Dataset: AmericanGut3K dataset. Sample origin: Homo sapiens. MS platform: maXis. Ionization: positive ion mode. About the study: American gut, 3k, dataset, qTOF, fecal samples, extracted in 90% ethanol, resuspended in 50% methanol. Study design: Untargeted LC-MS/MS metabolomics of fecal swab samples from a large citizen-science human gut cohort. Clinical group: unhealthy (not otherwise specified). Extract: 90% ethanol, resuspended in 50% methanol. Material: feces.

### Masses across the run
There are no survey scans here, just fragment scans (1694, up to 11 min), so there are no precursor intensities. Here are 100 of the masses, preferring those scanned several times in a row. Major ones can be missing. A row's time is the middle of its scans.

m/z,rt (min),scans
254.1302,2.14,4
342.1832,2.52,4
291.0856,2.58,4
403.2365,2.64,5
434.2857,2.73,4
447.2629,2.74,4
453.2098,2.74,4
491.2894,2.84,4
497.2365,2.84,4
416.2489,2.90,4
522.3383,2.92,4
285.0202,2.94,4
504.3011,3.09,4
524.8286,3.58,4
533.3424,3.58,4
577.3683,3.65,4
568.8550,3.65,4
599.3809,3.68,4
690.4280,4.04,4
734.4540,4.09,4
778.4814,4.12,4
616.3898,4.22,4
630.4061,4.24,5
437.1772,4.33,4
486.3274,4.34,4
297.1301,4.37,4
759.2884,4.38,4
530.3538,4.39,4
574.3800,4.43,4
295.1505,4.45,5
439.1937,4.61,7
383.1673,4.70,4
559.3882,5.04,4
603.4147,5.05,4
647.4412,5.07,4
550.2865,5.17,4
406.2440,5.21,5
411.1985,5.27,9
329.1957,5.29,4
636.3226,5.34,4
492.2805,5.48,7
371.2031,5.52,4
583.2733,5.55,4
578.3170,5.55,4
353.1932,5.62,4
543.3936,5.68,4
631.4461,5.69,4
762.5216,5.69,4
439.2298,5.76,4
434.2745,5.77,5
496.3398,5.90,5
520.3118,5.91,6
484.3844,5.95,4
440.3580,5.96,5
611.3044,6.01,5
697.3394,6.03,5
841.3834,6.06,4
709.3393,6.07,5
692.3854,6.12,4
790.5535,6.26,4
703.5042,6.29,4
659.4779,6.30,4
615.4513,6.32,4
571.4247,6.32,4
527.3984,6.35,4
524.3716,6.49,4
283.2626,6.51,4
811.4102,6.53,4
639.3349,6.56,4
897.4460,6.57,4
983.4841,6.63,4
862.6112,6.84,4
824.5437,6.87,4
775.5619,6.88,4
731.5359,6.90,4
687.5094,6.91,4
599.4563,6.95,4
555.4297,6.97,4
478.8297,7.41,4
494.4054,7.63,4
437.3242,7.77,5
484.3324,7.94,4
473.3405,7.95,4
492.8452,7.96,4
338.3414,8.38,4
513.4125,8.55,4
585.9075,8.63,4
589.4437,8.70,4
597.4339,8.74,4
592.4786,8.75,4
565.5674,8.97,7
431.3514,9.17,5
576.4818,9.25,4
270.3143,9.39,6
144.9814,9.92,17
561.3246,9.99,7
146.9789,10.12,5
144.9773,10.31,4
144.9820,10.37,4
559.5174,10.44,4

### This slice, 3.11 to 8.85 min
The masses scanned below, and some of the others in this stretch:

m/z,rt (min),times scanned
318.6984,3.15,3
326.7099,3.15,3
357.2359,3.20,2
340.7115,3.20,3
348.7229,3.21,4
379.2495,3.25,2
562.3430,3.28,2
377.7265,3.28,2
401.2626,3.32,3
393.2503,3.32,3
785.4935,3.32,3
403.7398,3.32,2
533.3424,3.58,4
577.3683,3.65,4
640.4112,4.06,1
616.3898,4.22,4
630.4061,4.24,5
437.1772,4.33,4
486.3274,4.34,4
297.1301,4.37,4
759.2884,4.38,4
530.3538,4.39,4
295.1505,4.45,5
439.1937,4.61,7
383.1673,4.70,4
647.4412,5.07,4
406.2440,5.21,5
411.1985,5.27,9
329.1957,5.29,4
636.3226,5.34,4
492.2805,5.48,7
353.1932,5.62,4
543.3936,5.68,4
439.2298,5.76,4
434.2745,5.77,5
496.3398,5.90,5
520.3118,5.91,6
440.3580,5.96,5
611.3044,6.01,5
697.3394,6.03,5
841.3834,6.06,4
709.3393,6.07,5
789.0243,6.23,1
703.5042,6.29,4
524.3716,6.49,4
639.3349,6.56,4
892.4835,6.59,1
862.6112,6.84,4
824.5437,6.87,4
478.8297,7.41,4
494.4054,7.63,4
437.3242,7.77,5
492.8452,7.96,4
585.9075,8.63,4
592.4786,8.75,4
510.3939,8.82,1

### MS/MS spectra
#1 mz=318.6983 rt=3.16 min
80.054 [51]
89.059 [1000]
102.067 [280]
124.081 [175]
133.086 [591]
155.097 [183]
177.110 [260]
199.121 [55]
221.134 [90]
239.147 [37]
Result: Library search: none. No formula scored well. Fragments with one fitting formula: 89.059 C4H9O2+. Commonly read as 89.059 (polyethylene glycol unit), though other structures fit.

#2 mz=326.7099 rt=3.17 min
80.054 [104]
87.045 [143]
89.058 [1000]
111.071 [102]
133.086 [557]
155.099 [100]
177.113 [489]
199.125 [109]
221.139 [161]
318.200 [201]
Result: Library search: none. No formula scored well. Fragments with one fitting formula: 89.058 C4H9O2+. Commonly read as 89.058 (polyethylene glycol unit), though other structures fit.

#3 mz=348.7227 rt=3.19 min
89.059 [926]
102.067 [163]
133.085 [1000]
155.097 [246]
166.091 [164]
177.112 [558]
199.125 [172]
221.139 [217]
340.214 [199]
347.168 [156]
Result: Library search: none. No formula scored well. Fragments with one fitting formula: 89.059 C4H9O2+. Commonly read as 89.059 (polyethylene glycol unit), though other structures fit.

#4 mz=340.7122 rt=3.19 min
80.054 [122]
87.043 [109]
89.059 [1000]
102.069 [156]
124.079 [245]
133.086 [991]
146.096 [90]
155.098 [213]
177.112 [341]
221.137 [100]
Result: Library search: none. No formula scored well. Fragments with one fitting formula: 133.086 C6H13O3+, 89.059 C4H9O2+, 87.043 C4H7O2+. Commonly read as 133.086 (polyethylene glycol unit), 89.059 (polyethylene glycol unit), though other structures fit.

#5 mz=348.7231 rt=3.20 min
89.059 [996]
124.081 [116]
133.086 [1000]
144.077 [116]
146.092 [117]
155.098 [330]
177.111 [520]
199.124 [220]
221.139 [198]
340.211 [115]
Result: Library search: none. No formula scored well. Fragments with one fitting formula: 133.086 C6H13O3+, 89.059 C4H9O2+. Commonly read as 133.086 (polyethylene glycol unit), 89.059 (polyethylene glycol unit), though other structures fit.

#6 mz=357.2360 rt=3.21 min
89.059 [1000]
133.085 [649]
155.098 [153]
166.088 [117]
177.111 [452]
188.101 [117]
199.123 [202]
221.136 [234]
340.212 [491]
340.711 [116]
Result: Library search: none. Ranked ion formulas (unconfirmed): C18H33N2O5+ 0.64. The first would be C18H32N2O5 as [M+H]+. Fragments with one fitting formula: 89.059 C4H9O2+. Commonly read as 89.059 (polyethylene glycol unit), though other structures fit.

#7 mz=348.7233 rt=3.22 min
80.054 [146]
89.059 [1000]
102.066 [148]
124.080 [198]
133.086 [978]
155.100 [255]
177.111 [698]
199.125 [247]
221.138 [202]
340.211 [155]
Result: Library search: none. No formula scored well. Fragments with one fitting formula: 133.086 C6H13O3+, 89.059 C4H9O2+. Commonly read as 133.086 (polyethylene glycol unit), 89.059 (polyethylene glycol unit), though other structures fit.

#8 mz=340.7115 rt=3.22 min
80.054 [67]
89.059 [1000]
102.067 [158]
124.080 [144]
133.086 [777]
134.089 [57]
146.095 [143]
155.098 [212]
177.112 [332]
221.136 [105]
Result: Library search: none. No formula scored well. Fragments with one fitting formula: 133.086 C6H13O3+, 89.059 C4H9O2+. Commonly read as 133.086 (polyethylene glycol unit), 89.059 (polyethylene glycol unit), though other structures fit.

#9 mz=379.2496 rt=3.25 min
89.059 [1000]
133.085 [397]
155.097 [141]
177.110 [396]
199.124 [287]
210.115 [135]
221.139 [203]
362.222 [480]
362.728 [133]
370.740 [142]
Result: Best ion formula, uncertain: C22H35O5+. This scan alone may not settle the call. Estimated probability 0.70.

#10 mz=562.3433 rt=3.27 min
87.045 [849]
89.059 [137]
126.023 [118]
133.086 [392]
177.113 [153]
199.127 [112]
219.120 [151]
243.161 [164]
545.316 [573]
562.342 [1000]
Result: Best ion formula, uncertain: C24H52NO13+.

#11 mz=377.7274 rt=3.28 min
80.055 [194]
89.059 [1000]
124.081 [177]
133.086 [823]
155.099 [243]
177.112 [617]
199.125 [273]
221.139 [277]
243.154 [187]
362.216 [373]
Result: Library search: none. No formula scored well. Fragments with one fitting formula: 133.086 C6H13O3+, 89.059 C4H9O2+. Commonly read as 133.086 (polyethylene glycol unit), 89.059 (polyethylene glycol unit), though other structures fit.

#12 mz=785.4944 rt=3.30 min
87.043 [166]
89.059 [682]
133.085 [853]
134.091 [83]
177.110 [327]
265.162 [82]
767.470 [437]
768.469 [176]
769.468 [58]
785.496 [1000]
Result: [M+NH4]+ of C34H70O18; best candidate, uncertain: HO-PEG17-OH, OCCOCCOCCOCCOCCOCCOCCOCCOCCOCCOCCOCCOCCOCCOCCOCCOCCO. The selected precursor is its M+1 isotope peak. Estimated probability 0.68.

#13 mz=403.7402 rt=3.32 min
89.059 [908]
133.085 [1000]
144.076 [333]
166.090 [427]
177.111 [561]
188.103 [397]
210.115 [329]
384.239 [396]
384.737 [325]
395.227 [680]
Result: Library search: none. No formula scored well. Fragments with one fitting formula: 89.059 C4H9O2+. Commonly read as 89.059 (polyethylene glycol unit), though other structures fit.

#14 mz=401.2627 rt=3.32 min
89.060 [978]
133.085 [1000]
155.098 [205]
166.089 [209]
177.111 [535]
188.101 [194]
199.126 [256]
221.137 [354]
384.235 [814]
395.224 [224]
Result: Best ion formula, uncertain: C20H37N2O6+. This scan alone may not settle the call. Estimated probability 0.73.
Annotated peaks:
- 89.060 = C4H9O2+
- 133.085 = C6H13O3+
- 221.137 = C10H21O5+ (loss of C10H16N2O)
- 384.235 = C20H34NO6+ (loss of NH3)

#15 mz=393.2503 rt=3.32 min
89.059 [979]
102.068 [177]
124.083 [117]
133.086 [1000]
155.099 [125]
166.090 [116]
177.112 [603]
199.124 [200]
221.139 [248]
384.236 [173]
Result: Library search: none. No formula scored well. Fragments with one fitting formula: 133.086 C6H13O3+, 89.059 C4H9O2+. Commonly read as 133.086 (polyethylene glycol unit), 89.059 (polyethylene glycol unit), though other structures fit.

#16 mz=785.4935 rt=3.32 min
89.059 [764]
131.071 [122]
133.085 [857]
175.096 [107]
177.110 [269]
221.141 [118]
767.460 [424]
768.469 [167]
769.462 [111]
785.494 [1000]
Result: Likely HO-PEG17-OH, OCCOCCOCCOCCOCCOCCOCCOCCOCCOCCOCCOCCOCCOCCOCCOCCOCCO (C34H70O18, [M+NH4]+). The selected precursor is its M+1 isotope peak. Estimated probability 0.74.

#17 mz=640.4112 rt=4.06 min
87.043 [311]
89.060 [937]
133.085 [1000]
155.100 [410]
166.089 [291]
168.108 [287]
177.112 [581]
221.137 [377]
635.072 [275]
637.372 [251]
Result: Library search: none. No formula scored well. Fragments with one fitting formula: 89.060 C4H9O2+, 87.043 C4H7O2+. Commonly read as 89.060 (polyethylene glycol unit), though other structures fit.

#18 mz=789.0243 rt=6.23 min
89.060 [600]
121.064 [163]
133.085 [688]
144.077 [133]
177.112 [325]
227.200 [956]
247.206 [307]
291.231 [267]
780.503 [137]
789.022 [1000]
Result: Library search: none. No formula scored well. Fragments with one fitting formula: 89.060 C4H9O2+. Commonly read as 89.060 (polyethylene glycol unit), though other structures fit.

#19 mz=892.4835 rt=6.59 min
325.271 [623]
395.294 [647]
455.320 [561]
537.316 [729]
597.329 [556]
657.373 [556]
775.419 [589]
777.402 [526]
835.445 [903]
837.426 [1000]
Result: Best ion formula, uncertain: C43H74NO18+. This scan alone may not settle the call. Estimated probability 0.69.
Annotated peaks:
- 325.271 = C20H37O3+
- 395.294 = C27H39O2+
- 455.320 = C22H47O9+
- 775.419 = C42H63O13+
- 777.402 = C41H61O14+
- 837.426 = C39H67NO18+•

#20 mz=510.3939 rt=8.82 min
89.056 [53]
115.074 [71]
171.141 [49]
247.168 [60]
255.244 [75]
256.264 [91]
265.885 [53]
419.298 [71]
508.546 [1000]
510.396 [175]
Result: Best ion formula, uncertain: C26H57NO6P+. This scan alone may not settle the call. Some main peaks are unassigned, so the spectrum may be mixed.

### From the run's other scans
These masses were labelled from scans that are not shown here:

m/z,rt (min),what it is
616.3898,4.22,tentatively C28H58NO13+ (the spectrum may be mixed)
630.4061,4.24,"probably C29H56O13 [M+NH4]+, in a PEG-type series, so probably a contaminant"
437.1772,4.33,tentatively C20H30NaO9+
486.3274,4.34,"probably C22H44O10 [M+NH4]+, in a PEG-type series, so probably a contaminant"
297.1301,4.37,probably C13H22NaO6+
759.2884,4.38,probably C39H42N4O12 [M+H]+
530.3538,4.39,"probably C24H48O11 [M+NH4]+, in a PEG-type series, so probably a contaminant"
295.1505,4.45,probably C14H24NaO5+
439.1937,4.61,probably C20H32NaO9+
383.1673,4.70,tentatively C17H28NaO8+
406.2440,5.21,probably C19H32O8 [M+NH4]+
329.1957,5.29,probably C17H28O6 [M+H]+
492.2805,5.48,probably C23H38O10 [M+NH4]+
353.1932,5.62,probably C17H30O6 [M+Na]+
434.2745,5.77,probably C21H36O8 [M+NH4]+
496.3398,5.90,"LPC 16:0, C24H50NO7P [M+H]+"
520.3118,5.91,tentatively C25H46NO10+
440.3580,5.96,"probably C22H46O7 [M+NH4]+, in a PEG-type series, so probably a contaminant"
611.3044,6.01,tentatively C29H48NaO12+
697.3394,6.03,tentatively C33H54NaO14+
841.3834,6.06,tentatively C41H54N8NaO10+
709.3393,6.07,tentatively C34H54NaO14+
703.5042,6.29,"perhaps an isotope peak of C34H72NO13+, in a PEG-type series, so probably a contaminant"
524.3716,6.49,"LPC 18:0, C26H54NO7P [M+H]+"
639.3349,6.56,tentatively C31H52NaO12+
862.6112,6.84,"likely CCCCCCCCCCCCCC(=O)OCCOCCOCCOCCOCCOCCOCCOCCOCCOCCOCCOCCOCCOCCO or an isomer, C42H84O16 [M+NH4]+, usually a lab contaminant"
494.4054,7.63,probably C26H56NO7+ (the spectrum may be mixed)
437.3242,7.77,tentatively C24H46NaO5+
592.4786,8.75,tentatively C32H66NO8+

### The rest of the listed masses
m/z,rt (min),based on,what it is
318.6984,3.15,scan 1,unknown
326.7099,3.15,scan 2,unknown
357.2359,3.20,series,"likely an ethoxylated polymer, one of a series 44.026 Da apart in neutral mass"
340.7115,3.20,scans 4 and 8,unknown
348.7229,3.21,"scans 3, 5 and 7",unknown
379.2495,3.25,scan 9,"tentatively C22H35O5+, in a PEG-type series, so probably a contaminant"
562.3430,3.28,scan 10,"tentatively C24H52NO13+, in a PEG-type series, so probably a contaminant"
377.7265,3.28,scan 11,unknown
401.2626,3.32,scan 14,tentatively C20H37N2O6+
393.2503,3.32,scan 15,unknown
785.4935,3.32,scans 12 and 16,perhaps an isotope peak of C34H74NO18+
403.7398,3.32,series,"likely an ethoxylated polymer, one of a series 44.026 Da apart in neutral mass"
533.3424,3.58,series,"likely an ethoxylated polymer, one of a series 44.026 Da apart in neutral mass"
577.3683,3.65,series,"likely an ethoxylated polymer, one of a series 44.026 Da apart in neutral mass"
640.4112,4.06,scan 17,unknown
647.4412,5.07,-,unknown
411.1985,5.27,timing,probably [M+Na]+ of the molecule that gives 406.2440 (C19H32O8)
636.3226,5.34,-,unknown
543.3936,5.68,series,"likely an ethoxylated polymer, one of a series 44.026 Da apart in neutral mass"
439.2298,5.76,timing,probably [M+Na]+ of the molecule that gives 434.2745 (C21H36O8)
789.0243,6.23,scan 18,unknown
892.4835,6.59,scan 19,tentatively C43H74NO18+
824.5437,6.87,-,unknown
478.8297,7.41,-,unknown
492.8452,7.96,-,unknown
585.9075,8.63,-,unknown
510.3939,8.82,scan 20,tentatively C26H57NO6P+ (the spectrum may be mixed)

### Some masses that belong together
- At 5.21 min, 2 masses probably come from one molecule, C19H32O8: 406.2440 [M+NH4]+ and 411.1985 [M+Na]+.
- At 5.77 min, 2 masses probably come from one molecule, C21H36O8: 434.2745 [M+NH4]+ and 439.2298 [M+Na]+.